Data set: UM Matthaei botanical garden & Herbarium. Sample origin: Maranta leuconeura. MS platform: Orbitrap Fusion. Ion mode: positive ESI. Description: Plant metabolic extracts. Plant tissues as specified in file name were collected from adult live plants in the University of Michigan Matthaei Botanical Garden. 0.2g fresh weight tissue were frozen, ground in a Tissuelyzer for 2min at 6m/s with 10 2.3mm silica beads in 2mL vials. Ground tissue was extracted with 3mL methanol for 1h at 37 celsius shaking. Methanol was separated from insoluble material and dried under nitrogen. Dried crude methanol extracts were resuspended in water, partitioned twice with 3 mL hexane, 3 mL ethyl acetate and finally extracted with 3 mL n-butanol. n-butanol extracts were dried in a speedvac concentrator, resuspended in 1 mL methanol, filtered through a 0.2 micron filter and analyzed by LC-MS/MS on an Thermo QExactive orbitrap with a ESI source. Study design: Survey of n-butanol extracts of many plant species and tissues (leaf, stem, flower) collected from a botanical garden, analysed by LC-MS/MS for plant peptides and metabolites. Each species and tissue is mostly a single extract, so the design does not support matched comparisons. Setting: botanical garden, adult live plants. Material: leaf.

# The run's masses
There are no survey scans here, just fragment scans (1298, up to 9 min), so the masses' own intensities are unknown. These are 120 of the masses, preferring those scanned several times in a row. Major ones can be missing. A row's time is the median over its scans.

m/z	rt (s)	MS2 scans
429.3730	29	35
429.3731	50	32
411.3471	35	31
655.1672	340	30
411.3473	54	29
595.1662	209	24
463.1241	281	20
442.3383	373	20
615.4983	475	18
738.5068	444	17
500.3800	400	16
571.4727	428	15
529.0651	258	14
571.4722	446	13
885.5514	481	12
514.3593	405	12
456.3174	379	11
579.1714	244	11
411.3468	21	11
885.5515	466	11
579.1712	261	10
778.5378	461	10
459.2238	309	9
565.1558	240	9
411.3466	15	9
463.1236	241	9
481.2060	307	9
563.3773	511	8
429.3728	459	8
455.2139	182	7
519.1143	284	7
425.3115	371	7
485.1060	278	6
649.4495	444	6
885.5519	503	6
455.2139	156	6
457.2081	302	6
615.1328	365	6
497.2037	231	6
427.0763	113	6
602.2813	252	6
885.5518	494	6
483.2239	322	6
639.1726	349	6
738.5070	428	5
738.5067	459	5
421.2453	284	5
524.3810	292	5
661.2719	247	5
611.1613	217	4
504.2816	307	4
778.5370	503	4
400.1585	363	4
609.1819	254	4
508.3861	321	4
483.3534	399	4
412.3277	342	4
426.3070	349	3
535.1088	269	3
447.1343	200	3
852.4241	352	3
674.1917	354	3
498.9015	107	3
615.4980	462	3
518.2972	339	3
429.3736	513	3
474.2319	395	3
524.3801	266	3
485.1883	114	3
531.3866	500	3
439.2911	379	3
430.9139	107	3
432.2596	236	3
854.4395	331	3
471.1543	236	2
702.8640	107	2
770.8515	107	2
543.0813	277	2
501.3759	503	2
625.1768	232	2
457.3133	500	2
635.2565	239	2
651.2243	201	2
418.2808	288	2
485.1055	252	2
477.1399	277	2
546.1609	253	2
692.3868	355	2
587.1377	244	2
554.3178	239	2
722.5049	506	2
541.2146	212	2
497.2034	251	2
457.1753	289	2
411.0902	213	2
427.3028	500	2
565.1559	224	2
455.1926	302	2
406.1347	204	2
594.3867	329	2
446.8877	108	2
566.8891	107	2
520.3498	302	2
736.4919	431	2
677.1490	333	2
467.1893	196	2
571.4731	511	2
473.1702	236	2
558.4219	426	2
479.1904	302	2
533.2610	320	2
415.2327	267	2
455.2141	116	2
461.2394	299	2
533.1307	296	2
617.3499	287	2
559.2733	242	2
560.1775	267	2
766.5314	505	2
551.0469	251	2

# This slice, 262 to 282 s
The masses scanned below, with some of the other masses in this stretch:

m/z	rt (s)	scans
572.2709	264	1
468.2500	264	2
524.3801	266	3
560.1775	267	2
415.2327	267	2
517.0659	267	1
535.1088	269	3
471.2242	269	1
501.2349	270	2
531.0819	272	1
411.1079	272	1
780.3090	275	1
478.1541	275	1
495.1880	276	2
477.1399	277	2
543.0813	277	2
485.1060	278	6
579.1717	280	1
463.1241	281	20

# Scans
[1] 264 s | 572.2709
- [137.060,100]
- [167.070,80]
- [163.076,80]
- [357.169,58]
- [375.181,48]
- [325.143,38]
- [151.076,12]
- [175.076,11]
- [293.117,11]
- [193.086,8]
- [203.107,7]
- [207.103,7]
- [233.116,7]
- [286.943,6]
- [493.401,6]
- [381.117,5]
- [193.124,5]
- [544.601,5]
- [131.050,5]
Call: Likely formula C27H38O12 ([M+NH4]+, ion C27H42NO12+).
Possible structures for C27H38O12 [M+NH4]+ (probability):
- COc1cc(CC(COC2OC(CO)C(O)C(O)C2O)C(CO)Cc2cc(OC)c(O)c(OC)c2)ccc1O (in silico), p=0.11
- COc1cc(CC(CO)C(COC2OC(CO)C(O)C(O)C2O)Cc2cc(OC)c(O)c(OC)c2)ccc1O (in silico), p=0.06
- other, p=0.83
Peak formulas, by exact mass:
- 381.117 = C18H21O9+
- 375.181 = C21H27O6+
- 293.117 = C19H17O3+
- 203.107 = C13H15O2+
- 193.086 = C11H13O3+
- 175.076 = C11H11O2+
- 167.070 = C9H11O3+
- 163.076 = C10H11O2+
- 151.076 = C9H11O2+
- 137.060 = C8H9O2+
- 131.050 = C9H7O+

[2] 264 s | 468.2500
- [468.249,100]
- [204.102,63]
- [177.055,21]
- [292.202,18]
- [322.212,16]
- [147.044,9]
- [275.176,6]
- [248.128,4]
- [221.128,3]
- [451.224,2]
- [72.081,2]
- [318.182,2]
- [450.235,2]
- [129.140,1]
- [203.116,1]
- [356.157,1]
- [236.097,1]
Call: Tentatively COc1cc(C=CC(=O)N(CCCCN)CCCNC(=O)C=Cc2ccc(O)cc2)ccc1O or a related isomer (C26H33N3O5, [M+H]+).
Possible structures for C26H33N3O5 [M+H]+ (probability):
- COc1cc(C=CC(=O)N(CCCCN)CCCNC(=O)C=Cc2ccc(O)cc2)ccc1O, p=0.24
- COc1cc(C=CC(=O)NCCCCNCCCNC(=O)C=Cc2ccc(O)cc2)ccc1O, p=0.08
- COc1cc(C=CC(=O)NCCCCN(CCCN)C(=O)C=Cc2ccc(O)cc2)ccc1O, p=0.03
- other, p=0.65
Peak formulas, by exact mass:
- 468.249 = C26H34N3O5+ (precursor)
- 322.212 = C17H28N3O3+
- 292.202 = C16H26N3O2+
- 275.176 = C16H23N2O2+
- 248.128 = C14H18NO3+
- 221.128 = C12H17N2O2+
- 204.102 = C12H14NO2+
- 177.055 = C10H9O3+
- 147.044 = C9H7O2+

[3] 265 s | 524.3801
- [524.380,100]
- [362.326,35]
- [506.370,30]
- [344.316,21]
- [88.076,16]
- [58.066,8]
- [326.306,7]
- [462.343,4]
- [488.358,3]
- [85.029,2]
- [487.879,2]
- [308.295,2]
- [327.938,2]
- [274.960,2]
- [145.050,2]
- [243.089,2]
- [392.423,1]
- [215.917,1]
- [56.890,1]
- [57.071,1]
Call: Ion formula probably C26H54NO9+.
Peak formulas, by exact mass:
- 524.380 = C26H54NO9+ (precursor)
- 506.370 = C26H52NO8+ loss of H2O
- 488.358 = C26H50NO7+ loss of 2 H2O
- 462.343 = C24H48NO7+ loss of C2H6O2
- 362.326 = C20H44NO4+
- 344.316 = C20H42NO3+
- 326.306 = C20H40NO2+
- 145.050 = C6H9O4+
- 88.076 = C4H10NO+
- 85.029 = C4H5O2+
- 58.066 = C3H8N+

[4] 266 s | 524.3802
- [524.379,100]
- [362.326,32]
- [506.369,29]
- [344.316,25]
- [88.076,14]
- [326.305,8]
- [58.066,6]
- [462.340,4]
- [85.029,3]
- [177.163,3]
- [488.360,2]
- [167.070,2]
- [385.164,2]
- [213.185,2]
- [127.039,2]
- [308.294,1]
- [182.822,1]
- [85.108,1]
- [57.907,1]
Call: Ion formula probably C26H54NO9+.
Peak formulas, by exact mass:
- 524.379 = C26H54NO9+ (precursor)
- 506.369 = C26H52NO8+ loss of H2O
- 488.360 = C26H50NO7+ loss of 2 H2O
- 362.326 = C20H44NO4+
- 344.316 = C20H42NO3+
- 326.305 = C20H40NO2+
- 213.185 = C13H25O2+
- 177.163 = C13H21+
- 167.070 = C9H11O3+
- 127.039 = C6H7O3+
- 88.076 = C4H10NO+
- 85.029 = C4H5O2+
- 58.066 = C3H8N+

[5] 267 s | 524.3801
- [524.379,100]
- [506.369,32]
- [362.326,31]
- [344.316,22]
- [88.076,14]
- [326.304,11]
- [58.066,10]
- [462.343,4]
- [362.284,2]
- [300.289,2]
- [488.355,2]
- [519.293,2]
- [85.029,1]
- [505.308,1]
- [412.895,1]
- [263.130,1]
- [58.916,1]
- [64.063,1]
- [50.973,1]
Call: Ion formula probably C26H54NO9+.
Peak formulas, by exact mass:
- 524.379 = C26H54NO9+ (precursor)
- 506.369 = C26H52NO8+ loss of H2O
- 462.343 = C24H48NO7+ loss of C2H6O2
- 362.326 = C20H44NO4+
- 344.316 = C20H42NO3+
- 300.289 = C18H38NO2+
- 88.076 = C4H10NO+
- 85.029 = C4H5O2+
- 58.066 = C3H8N+

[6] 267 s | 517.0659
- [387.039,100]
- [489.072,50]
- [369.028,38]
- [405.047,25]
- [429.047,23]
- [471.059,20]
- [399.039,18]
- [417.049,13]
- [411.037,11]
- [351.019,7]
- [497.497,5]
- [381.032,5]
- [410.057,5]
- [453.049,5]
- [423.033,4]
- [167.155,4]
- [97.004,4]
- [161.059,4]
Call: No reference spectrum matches. Tentative formulas, best first: C21H17N4O10S+, score 0.15. Neutral losses: CO to 489.072.

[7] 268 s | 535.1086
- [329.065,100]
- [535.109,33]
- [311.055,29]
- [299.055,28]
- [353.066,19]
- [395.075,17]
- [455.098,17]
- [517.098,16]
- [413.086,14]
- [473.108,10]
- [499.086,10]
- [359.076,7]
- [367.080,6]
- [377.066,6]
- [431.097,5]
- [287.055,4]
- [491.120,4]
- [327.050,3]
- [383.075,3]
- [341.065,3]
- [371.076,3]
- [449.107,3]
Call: Tentatively O=C(O)CC(=O)OC1C(c2c(O)cc(O)c3c(=O)cc(-c4ccc(O)c(O)c4)oc23)OC(CO)C(O)C1O or a related isomer (C24H22O14, [M+H]+).
Possible structures for C24H22O14 [M+H]+ (probability):
- O=C(O)CC(=O)OC1C(c2c(O)cc(O)c3c(=O)cc(-c4ccc(O)c(O)c4)oc23)OC(CO)C(O)C1O, p=0.35
- O=C(O)CC(=O)OCC1OC(c2c(O)cc3oc(-c4ccc(O)c(O)c4)cc(=O)c3c2O)C(O)C(O)C1O, p=0.10
- O=C(O)CC(=O)OC1C(c2c(O)cc3oc(-c4ccc(O)c(O)c4)cc(=O)c3c2O)OC(CO)C(O)C1O (in silico), p=0.03
- other, p=0.52
Peak formulas, by exact mass:
- 535.109 = C24H23O14+ (precursor)
- 517.098 = C24H21O13+ loss of H2O
- 499.086 = C24H19O12+ loss of 2 H2O
- 473.108 = C23H21O11+ loss of CH2O3
- 455.098 = C23H19O10+ loss of CH4O4
- 431.097 = C21H19O10+
- 413.086 = C21H17O9+
- 395.075 = C21H15O8+
- 377.066 = C21H13O7+
- 367.080 = C20H15O7+
- 359.076 = C18H15O8+
- 353.066 = C19H13O7+
- 329.065 = C17H13O7+
- 311.055 = C17H11O6+
- 299.055 = C16H11O6+
- 287.055 = C15H11O6+

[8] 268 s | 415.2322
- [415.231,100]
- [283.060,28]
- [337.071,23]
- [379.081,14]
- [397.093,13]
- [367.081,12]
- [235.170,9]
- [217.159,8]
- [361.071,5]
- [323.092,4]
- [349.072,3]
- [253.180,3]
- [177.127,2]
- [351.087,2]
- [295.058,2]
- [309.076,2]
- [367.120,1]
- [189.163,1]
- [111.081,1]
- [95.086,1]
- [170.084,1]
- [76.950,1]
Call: Composition C21H35O8+; not identified further. This scan alone may not settle the call.

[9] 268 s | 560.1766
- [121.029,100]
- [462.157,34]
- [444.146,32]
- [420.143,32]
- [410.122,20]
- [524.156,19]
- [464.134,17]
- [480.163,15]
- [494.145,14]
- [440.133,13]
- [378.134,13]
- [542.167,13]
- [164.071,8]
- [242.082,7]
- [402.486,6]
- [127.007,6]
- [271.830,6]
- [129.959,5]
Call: Ion formula probably C27H30NO12+. This scan alone may not settle the call.
Peak formulas, by exact mass:
- 542.167 = C27H28NO11+ loss of H2O
- 524.156 = C27H26NO10+ loss of 2 H2O
- 494.145 = C26H24NO9+
- 480.163 = C23H28O11+•
- 464.134 = C25H22NO8+
- 462.157 = C26H24NO7+
- 444.146 = C26H22NO6+
- 440.133 = C23H22NO8+
- 420.143 = C24H22NO6+
- 410.122 = C22H20NO7+
- 378.134 = C22H20NO5+
- 242.082 = C14H12NO3+
- 164.071 = C9H10NO2+
- 121.029 = C7H5O2+

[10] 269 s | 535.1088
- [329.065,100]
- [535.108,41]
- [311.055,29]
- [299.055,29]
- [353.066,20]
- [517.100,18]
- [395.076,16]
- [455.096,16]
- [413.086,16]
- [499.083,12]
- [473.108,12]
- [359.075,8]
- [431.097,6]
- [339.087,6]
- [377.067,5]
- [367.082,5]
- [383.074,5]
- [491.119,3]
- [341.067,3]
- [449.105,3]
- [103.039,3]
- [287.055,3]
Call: Tentatively O=C(O)CC(=O)OC1C(c2c(O)cc(O)c3c(=O)cc(-c4ccc(O)c(O)c4)oc23)OC(CO)C(O)C1O or a related isomer (C24H22O14, [M+H]+). Likely class: Flavonoids.
Possible structures for C24H22O14 [M+H]+ (probability):
- O=C(O)CC(=O)OC1C(c2c(O)cc(O)c3c(=O)cc(-c4ccc(O)c(O)c4)oc23)OC(CO)C(O)C1O, p=0.35
- O=C(O)CC(=O)OCC1OC(c2c(O)cc3oc(-c4ccc(O)c(O)c4)cc(=O)c3c2O)C(O)C(O)C1O, p=0.10
- O=C(O)CC(=O)OC1C(c2c(O)cc3oc(-c4ccc(O)c(O)c4)cc(=O)c3c2O)OC(CO)C(O)C1O (in silico), p=0.03
- other, p=0.52
Peak formulas, by exact mass:
- 535.108 = C24H23O14+ (precursor)
- 517.100 = C24H21O13+ loss of H2O
- 473.108 = C23H21O11+ loss of CH2O3
- 455.096 = C23H19O10+ loss of CH4O4
- 431.097 = C21H19O10+
- 413.086 = C21H17O9+
- 395.076 = C21H15O8+
- 377.067 = C21H13O7+
- 367.082 = C20H15O7+
- 359.075 = C18H15O8+
- 353.066 = C19H13O7+
- 339.087 = C19H15O6+
- 329.065 = C17H13O7+
- 311.055 = C17H11O6+
- 299.055 = C16H11O6+

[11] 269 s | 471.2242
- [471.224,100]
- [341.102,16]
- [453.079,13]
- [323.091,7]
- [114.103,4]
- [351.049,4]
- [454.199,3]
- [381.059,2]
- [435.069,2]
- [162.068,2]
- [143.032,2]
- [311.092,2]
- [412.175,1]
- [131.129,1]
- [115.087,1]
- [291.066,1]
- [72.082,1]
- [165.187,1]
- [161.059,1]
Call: Ion formula probably C24H31N4O6+.
Peak formulas, by exact mass:
- 471.224 = C24H31N4O6+ (precursor)
- 454.199 = C24H28N3O6+ loss of NH3
- 412.175 = C23H26NO6+ loss of CH5N3
- 341.102 = C19H17O6+
- 323.091 = C19H15O5+
- 311.092 = C18H15O5+
- 162.068 = C10H10O2+•
- 131.129 = C5H15N4+
- 115.087 = C5H11N2O+
- 114.103 = C5H12N3+
- 72.082 = C4H10N+

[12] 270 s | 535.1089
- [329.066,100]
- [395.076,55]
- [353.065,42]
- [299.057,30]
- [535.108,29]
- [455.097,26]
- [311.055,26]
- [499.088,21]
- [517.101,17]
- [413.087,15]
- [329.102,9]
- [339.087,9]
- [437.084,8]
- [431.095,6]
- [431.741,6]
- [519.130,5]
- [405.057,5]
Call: Tentatively O=C(O)CC(=O)OC1C(c2c(O)cc(O)c3c(=O)cc(-c4ccc(O)c(O)c4)oc23)OC(CO)C(O)C1O or a related isomer (C24H22O14, [M+H]+).
Possible structures for C24H22O14 [M+H]+ (probability):
- O=C(O)CC(=O)OC1C(c2c(O)cc(O)c3c(=O)cc(-c4ccc(O)c(O)c4)oc23)OC(CO)C(O)C1O, p=0.35
- O=C(O)CC(=O)OCC1OC(c2c(O)cc3oc(-c4ccc(O)c(O)c4)cc(=O)c3c2O)C(O)C(O)C1O, p=0.10
- O=C(O)CC(=O)OC1C(c2c(O)cc3oc(-c4ccc(O)c(O)c4)cc(=O)c3c2O)OC(CO)C(O)C1O (in silico), p=0.03
- other, p=0.52
Peak formulas, by exact mass:
- 535.108 = C24H23O14+ (precursor)
- 517.101 = C24H21O13+ loss of H2O
- 499.088 = C24H19O12+ loss of 2 H2O
- 455.097 = C23H19O10+ loss of CH4O4
- 413.087 = C21H17O9+
- 395.076 = C21H15O8+
- 353.065 = C19H13O7+
- 339.087 = C19H15O6+
- 329.102 = C18H17O6+
- 329.066 = C17H13O7+
- 311.055 = C17H11O6+
- 299.057 = C16H11O6+

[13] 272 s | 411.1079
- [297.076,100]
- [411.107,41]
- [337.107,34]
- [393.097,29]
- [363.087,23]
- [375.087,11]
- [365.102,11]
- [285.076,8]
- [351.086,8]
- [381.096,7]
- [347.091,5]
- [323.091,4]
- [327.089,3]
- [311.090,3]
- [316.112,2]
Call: Composition C22H19O8+; not identified further. Possibly formed in the source.
Peak formulas, by exact mass:
- 411.107 = C22H19O8+ (precursor)
- 393.097 = C22H17O7+ loss of H2O
- 381.096 = C21H17O7+ loss of CH2O
- 375.087 = C22H15O6+ loss of 2 H2O
- 365.102 = C21H17O6+ loss of CH2O2
- 363.087 = C21H15O6+ loss of CH4O2
- 351.086 = C20H15O6+ loss of C2H4O2
- 347.091 = C21H15O5+ loss of CH2O2 + H2O
- 337.107 = C20H17O5+ loss of C2H2O3
- 323.091 = C19H15O5+ loss of C3H4O3
- 297.076 = C17H13O5+
- 285.076 = C16H13O5+

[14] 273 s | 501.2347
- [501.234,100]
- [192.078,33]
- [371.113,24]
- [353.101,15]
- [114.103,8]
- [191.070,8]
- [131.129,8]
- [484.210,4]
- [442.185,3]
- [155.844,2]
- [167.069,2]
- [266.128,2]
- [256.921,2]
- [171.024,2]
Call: Ion formula probably C24H37O11+. This scan alone may not settle the call.

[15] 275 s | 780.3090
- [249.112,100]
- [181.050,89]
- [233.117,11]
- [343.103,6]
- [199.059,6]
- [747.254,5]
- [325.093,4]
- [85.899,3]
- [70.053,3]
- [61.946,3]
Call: Tentatively COc1cc(C(=O)OCC2OC(OCC3C(CO)Cc4cc(OC)c(O)c(OC)c4C3c3cc(OC)c(O)c(OC)c3)C(O)C(O)C2O)cc(OC)c1O or a related isomer (C37H46O17, [M+NH4]+).
Possible structures for C37H46O17 [M+NH4]+ (probability):
- COc1cc(C(=O)OCC2OC(OCC3C(CO)Cc4cc(OC)c(O)c(OC)c4C3c3cc(OC)c(O)c(OC)c3)C(O)C(O)C2O)cc(OC)c1O, p=0.42
- COc1cc(C(=O)OC2C(OCC3C(CO)Cc4cc(OC)c(O)c(OC)c4C3c3cc(OC)c(O)c(OC)c3)OC(CO)C(O)C2O)cc(OC)c1O, p=0.04
- other, p=0.54
Peak formulas, by exact mass:
- 343.103 = C15H19O9+
- 325.093 = C15H17O8+
- 249.112 = C14H17O4+
- 233.117 = C14H17O3+
- 199.059 = C9H11O5+
- 181.050 = C9H9O4+

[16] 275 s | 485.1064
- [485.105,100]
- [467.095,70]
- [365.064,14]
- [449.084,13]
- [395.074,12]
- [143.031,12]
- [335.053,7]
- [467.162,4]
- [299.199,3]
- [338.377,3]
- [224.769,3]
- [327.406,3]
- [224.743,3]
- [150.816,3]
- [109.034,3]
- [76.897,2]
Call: [M+Na]+ of C22H22O11; probably Isoscoparin, COc1cc(-c2cc(=O)c3c(O)c(C4OC(CO)C(O)C(O)C4O)c(O)cc3o2)ccc1O or a near isomer.
Possible structures for C22H22O11 [M+Na]+ (probability):
- Isoscoparin, COc1cc(-c2cc(=O)c3c(O)c(C4OC(CO)C(O)C(O)C4O)c(O)cc3o2)ccc1O, p=0.09
- Swertiajaponin, COc1cc2oc(-c3ccc(O)c(O)c3)cc(=O)c2c(O)c1C1OC(CO)C(O)C(O)C1O, p=0.04
- other, p=0.87
Peak formulas, by exact mass:
- 485.105 = C22H22NaO11+ (precursor)
- 467.095 = C22H20NaO10+ loss of H2O
- 395.074 = C19H16NaO8+ loss of C3H6O3
- 365.064 = C18H14NaO7+
- 335.053 = C17H12NaO6+
- 143.031 = C4H8NaO4+

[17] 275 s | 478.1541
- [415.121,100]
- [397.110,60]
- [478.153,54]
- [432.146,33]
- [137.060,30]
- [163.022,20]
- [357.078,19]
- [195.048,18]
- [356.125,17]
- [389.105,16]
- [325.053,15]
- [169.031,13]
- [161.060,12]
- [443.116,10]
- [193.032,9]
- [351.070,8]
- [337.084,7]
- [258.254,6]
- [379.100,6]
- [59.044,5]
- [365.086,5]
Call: Ion formula probably C19H28NO13+. This scan alone may not settle the call.

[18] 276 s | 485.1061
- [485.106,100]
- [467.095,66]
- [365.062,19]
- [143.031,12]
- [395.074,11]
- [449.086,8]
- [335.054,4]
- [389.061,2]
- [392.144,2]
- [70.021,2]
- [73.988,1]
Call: [M+Na]+ of C22H22O11; probably Isoscoparin, COc1cc(-c2cc(=O)c3c(O)c(C4OC(CO)C(O)C(O)C4O)c(O)cc3o2)ccc1O or a near isomer.
Possible structures for C22H22O11 [M+Na]+ (probability):
- Isoscoparin, COc1cc(-c2cc(=O)c3c(O)c(C4OC(CO)C(O)C(O)C4O)c(O)cc3o2)ccc1O, p=0.09
- Swertiajaponin, COc1cc2oc(-c3ccc(O)c(O)c3)cc(=O)c2c(O)c1C1OC(CO)C(O)C(O)C1O, p=0.04
- other, p=0.87
Peak formulas, by exact mass:
- 485.106 = C22H22NaO11+ (precursor)
- 467.095 = C22H20NaO10+ loss of H2O
- 395.074 = C19H16NaO8+ loss of C3H6O3
- 365.062 = C18H14NaO7+
- 335.054 = C17H12NaO6+
- 143.031 = C4H8NaO4+

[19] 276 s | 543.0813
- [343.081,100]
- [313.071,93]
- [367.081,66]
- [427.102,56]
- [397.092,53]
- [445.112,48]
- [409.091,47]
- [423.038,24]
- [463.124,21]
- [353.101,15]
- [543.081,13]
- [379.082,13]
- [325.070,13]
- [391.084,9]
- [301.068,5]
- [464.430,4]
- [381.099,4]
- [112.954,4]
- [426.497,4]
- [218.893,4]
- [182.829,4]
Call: Likely formula C22H22O14S ([M+H]+, ion C22H23O14S+).
Peak formulas, by exact mass:
- 543.081 = C22H23O14S+ (precursor)
- 463.124 = C22H23O11+ loss of SO3
- 445.112 = C22H21O10+ loss of H2O4S
- 423.038 = C18H15O10S+
- 397.092 = C21H17O8+
- 391.084 = C19H19O7S+
- 379.082 = C21H15O7+
- 367.081 = C20H15O7+
- 353.101 = C20H17O6+
- 343.081 = C18H15O7+
- 325.070 = C18H13O6+
- 313.071 = C17H13O6+
- 301.068 = C20H13OS+

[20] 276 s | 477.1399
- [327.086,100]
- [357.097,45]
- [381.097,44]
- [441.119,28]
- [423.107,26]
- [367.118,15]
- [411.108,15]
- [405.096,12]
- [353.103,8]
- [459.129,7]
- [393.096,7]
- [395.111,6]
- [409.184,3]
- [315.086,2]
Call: Likely formula C23H24O11 ([M+H]+, ion C23H25O11+). Likely class: Flavonoids.
Peak formulas, by exact mass:
- 459.129 = C23H23O10+ loss of H2O
- 441.119 = C23H21O9+ loss of 2 H2O
- 423.107 = C23H19O8+ loss of 3 H2O
- 411.108 = C22H19O8+
- 405.096 = C23H17O7+
- 395.111 = C22H19O7+
- 393.096 = C22H17O7+
- 381.097 = C21H17O7+
- 367.118 = C21H19O6+
- 357.097 = C19H17O7+
- 353.103 = C20H17O6+
- 327.086 = C18H15O6+

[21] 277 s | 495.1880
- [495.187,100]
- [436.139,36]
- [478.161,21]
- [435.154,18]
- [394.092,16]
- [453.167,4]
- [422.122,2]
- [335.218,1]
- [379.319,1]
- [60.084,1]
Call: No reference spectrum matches. Tentative formulas, best first: C25H27N4O7+, score 0.72. If C25H27N4O7+: fragments: 478.161 C25H24N3O7+, 453.167 C24H25N2O7+, 436.139 C24H22NO7+, 435.154 C24H23N2O6+, 394.092 C21H16NO7+. Neutral losses: NH3 to 478.161.

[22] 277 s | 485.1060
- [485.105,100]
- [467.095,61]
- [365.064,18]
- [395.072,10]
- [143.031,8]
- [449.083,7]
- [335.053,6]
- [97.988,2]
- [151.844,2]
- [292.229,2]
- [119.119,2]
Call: [M+Na]+ of C22H22O11; probably Isoscoparin, COc1cc(-c2cc(=O)c3c(O)c(C4OC(CO)C(O)C(O)C4O)c(O)cc3o2)ccc1O or a near isomer.
Possible structures for C22H22O11 [M+Na]+ (probability):
- Isoscoparin, COc1cc(-c2cc(=O)c3c(O)c(C4OC(CO)C(O)C(O)C4O)c(O)cc3o2)ccc1O, p=0.09
- Swertiajaponin, COc1cc2oc(-c3ccc(O)c(O)c3)cc(=O)c2c(O)c1C1OC(CO)C(O)C(O)C1O, p=0.04
- other, p=0.87
Peak formulas, by exact mass:
- 485.105 = C22H22NaO11+ (precursor)
- 467.095 = C22H20NaO10+ loss of H2O
- 365.064 = C18H14NaO7+
- 335.053 = C17H12NaO6+
- 143.031 = C4H8NaO4+

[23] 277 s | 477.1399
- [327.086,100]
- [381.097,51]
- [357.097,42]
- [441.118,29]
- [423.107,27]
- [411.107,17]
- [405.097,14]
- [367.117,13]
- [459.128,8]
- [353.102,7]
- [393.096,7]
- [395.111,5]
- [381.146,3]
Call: Likely formula C23H24O11 ([M+H]+, ion C23H25O11+).
Peak formulas, by exact mass:
- 459.128 = C23H23O10+ loss of H2O
- 441.118 = C23H21O9+ loss of 2 H2O
- 423.107 = C23H19O8+ loss of 3 H2O
- 411.107 = C22H19O8+
- 405.097 = C23H17O7+
- 393.096 = C22H17O7+
- 381.097 = C21H17O7+
- 367.117 = C21H19O6+
- 357.097 = C19H17O7+
- 353.102 = C20H17O6+
- 327.086 = C18H15O6+

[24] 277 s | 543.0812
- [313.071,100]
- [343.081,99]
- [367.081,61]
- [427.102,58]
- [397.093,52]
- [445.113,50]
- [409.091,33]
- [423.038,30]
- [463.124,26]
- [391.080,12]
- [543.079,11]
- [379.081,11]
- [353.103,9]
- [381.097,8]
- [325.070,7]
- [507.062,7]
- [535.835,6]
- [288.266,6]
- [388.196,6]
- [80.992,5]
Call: Likely formula C22H22O14S ([M+H]+, ion C22H23O14S+).
Peak formulas, by exact mass:
- 543.079 = C22H23O14S+ (precursor)
- 507.062 = C22H19O12S+ loss of 2 H2O
- 463.124 = C22H23O11+ loss of SO3
- 445.113 = C22H21O10+ loss of H2O4S
- 423.038 = C18H15O10S+
- 397.093 = C21H17O8+
- 381.097 = C21H17O7+
- 379.081 = C21H15O7+
- 367.081 = C20H15O7+
- 353.103 = C20H17O6+
- 343.081 = C18H15O7+
- 325.070 = C18H13O6+
- 313.071 = C17H13O6+

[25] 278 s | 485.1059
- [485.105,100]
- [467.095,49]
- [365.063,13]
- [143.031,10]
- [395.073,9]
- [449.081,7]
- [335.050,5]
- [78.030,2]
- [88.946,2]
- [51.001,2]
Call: [M+Na]+ of C22H22O11; probably Isoscoparin, COc1cc(-c2cc(=O)c3c(O)c(C4OC(CO)C(O)C(O)C4O)c(O)cc3o2)ccc1O or a near isomer.
Possible structures for C22H22O11 [M+Na]+ (probability):
- Isoscoparin, COc1cc(-c2cc(=O)c3c(O)c(C4OC(CO)C(O)C(O)C4O)c(O)cc3o2)ccc1O, p=0.09
- Swertiajaponin, COc1cc2oc(-c3ccc(O)c(O)c3)cc(=O)c2c(O)c1C1OC(CO)C(O)C(O)C1O, p=0.04
- other, p=0.87
Peak formulas, by exact mass:
- 485.105 = C22H22NaO11+ (precursor)
- 467.095 = C22H20NaO10+ loss of H2O
- 395.073 = C19H16NaO8+ loss of C3H6O3
- 365.063 = C18H14NaO7+
- 143.031 = C4H8NaO4+

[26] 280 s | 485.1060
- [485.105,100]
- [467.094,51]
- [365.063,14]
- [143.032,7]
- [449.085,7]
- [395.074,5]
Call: Likely formula C22H22O11 ([M+Na]+, ion C22H22NaO11+).
Peak formulas, by exact mass:
- 485.105 = C22H22NaO11+ (precursor)
- 467.094 = C22H20NaO10+ loss of H2O
- 395.074 = C19H16NaO8+ loss of C3H6O3
- 365.063 = C18H14NaO7+
- 143.032 = C4H8NaO4+

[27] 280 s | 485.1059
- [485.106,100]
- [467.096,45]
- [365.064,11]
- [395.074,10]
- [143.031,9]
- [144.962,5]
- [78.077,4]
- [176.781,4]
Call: Likely formula C22H22O11 ([M+Na]+, ion C22H22NaO11+).
Peak formulas, by exact mass:
- 485.106 = C22H22NaO11+ (precursor)
- 467.096 = C22H20NaO10+ loss of H2O
- 395.074 = C19H16NaO8+ loss of C3H6O3
- 365.064 = C18H14NaO7+
- 143.031 = C4H8NaO4+

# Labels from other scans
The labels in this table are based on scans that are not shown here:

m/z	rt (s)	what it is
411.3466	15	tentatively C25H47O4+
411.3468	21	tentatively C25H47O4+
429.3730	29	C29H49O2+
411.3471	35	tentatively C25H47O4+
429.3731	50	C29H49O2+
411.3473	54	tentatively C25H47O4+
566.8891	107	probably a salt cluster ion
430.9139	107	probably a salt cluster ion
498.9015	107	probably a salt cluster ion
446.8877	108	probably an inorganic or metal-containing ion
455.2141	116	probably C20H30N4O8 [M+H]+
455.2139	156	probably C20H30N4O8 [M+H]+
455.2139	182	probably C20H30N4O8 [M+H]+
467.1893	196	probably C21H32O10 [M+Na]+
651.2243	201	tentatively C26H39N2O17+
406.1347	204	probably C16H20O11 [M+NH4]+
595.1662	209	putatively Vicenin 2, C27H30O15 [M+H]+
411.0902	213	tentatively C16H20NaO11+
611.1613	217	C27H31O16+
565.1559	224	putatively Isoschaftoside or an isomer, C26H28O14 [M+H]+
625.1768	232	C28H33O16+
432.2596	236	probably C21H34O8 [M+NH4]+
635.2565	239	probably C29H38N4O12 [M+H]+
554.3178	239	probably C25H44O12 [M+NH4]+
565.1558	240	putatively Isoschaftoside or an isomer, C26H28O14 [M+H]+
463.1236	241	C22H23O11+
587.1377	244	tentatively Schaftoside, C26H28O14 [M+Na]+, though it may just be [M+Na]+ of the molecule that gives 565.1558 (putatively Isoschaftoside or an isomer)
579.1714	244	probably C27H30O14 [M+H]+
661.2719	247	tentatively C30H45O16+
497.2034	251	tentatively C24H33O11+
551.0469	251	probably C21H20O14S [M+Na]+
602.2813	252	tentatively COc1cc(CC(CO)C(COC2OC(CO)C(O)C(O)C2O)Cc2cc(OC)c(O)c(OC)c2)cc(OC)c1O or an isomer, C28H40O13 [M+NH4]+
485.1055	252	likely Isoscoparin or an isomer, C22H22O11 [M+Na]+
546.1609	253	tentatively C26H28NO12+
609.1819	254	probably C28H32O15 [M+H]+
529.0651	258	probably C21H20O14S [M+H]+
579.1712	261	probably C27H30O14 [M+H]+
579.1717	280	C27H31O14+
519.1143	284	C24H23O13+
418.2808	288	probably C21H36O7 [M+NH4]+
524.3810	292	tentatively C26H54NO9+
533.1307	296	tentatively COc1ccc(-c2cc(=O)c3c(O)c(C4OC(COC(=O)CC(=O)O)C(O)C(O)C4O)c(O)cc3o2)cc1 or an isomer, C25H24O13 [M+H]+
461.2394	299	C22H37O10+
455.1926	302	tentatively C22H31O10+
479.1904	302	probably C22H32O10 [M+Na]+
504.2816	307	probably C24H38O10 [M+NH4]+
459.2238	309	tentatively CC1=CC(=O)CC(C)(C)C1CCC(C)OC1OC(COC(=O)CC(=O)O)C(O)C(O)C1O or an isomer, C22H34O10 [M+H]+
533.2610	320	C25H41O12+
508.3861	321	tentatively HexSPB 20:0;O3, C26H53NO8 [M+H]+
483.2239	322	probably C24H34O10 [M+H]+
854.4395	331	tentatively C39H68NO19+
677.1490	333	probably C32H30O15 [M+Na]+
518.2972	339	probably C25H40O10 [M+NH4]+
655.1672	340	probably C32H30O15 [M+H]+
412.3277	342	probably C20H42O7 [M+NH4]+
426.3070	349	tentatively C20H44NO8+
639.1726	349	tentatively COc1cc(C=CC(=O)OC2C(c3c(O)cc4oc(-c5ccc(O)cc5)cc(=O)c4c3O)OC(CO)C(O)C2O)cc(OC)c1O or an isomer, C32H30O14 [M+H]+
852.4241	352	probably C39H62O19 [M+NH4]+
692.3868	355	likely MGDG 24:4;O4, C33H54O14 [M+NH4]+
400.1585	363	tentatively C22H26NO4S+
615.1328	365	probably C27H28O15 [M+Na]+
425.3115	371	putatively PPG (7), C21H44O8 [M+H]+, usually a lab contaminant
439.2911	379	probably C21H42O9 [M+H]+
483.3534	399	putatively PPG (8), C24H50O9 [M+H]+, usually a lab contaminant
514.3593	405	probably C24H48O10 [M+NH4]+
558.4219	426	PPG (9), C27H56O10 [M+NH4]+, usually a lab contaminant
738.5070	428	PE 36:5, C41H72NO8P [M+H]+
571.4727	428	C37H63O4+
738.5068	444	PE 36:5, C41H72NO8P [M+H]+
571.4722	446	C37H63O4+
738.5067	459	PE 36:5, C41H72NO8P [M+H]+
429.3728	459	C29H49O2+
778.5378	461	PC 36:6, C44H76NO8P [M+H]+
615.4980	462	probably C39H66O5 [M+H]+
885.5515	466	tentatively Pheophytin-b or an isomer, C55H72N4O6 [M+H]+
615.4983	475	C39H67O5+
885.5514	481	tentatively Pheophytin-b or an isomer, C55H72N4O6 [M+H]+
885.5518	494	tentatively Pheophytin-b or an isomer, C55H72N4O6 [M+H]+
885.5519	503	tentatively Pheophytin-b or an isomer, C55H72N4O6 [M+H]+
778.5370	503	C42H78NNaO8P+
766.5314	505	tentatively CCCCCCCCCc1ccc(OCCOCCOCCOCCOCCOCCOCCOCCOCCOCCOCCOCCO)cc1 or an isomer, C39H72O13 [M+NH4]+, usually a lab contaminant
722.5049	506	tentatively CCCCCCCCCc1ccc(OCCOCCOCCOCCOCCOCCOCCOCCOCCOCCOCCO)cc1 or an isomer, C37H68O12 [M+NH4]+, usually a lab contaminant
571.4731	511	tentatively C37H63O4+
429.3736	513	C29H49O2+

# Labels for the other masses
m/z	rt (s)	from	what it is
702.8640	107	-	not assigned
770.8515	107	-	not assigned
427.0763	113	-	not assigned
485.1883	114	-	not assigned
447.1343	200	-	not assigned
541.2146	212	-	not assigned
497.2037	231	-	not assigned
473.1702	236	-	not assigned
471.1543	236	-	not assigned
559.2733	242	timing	probably [M+Na]+ of the molecule that gives 554.3178 (C25H44O12)
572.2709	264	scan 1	probably C27H38O12 [M+NH4]+
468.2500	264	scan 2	tentatively COc1cc(C=CC(=O)N(CCCCN)CCCNC(=O)C=Cc2ccc(O)cc2)ccc1O or an isomer, C26H33N3O5 [M+H]+
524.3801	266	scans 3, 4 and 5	tentatively C26H54NO9+
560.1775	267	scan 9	tentatively C27H30NO12+
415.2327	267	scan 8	probably C21H35O8+
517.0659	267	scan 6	not assigned
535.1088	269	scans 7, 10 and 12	tentatively O=C(O)CC(=O)OC1C(c2c(O)cc(O)c3c(=O)cc(-c4ccc(O)c(O)c4)oc23)OC(CO)C(O)C1O or an isomer, C24H22O14 [M+H]+
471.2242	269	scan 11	tentatively C24H31N4O6+
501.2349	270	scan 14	tentatively C24H37O11+
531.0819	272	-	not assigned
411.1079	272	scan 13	C22H19O8+
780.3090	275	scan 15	tentatively COc1cc(C(=O)OCC2OC(OCC3C(CO)Cc4cc(OC)c(O)c(OC)c4C3c3cc(OC)c(O)c(OC)c3)C(O)C(O)C2O)cc(OC)c1O or an isomer, C37H46O17 [M+NH4]+
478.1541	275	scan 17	tentatively C19H28NO13+
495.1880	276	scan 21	not assigned
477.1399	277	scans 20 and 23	probably C23H24O11 [M+H]+
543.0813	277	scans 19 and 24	probably C22H22O14S [M+H]+
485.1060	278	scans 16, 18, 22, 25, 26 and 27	likely Isoscoparin or an isomer, C22H22O11 [M+Na]+
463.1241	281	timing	probably [M+H]+ of the molecule that gives 485.1060 (likely Isoscoparin or an isomer)
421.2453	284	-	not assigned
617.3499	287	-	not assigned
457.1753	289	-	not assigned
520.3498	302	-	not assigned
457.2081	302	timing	probably [M+H]+ of the molecule that gives 479.1904 (C22H32O10)
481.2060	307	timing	probably [M+Na]+ of the molecule that gives 459.2238 (C22H34O10)
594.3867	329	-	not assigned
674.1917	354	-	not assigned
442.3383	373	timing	probably [M+NH4]+ of the molecule that gives 425.3115 (putatively PPG (7)), usually a lab contaminant
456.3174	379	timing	probably [M+NH4]+ of the molecule that gives 439.2911 (C21H42O9)
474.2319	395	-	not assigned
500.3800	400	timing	probably [M+NH4]+ of the molecule that gives 483.3534 (putatively PPG (8)), usually a lab contaminant
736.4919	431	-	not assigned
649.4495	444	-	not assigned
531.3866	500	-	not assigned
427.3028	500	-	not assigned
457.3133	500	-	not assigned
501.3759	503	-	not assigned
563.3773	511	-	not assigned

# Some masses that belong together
- At 239 s, 2 masses probably come from one molecule, C25H44O12: 554.3178 [M+NH4]+ and 559.2733 [M+Na]+.
- At 278 s, 2 masses probably come from one molecule, likely Isoscoparin or an isomer (C22H22O11): 485.1060 [M+Na]+ and 463.1241 [M+H]+.
- At 302 s, 2 masses probably come from one molecule, C22H32O10: 479.1904 [M+Na]+ and 457.2081 [M+H]+.
- At 309 s, 2 masses probably come from one molecule, tentatively CC1=CC(=O)CC(C)(C)C1CCC(C)OC1OC(COC(=O)CC(=O)O)C(O)C(O)C1O or an isomer (C22H34O10): 459.2238 [M+H]+ and 481.2060 [M+Na]+.
- At 371 s, 2 masses probably come from one molecule, putatively PPG (7) (C21H44O8), usually a lab contaminant: 425.3115 [M+H]+ and 442.3383 [M+NH4]+.
- At 379 s, 2 masses probably come from one molecule, C21H42O9: 439.2911 [M+H]+ and 456.3174 [M+NH4]+.
- At 399 s, 2 masses probably come from one molecule, putatively PPG (8) (C24H50O9), usually a lab contaminant: 483.3534 [M+H]+ and 500.3800 [M+NH4]+.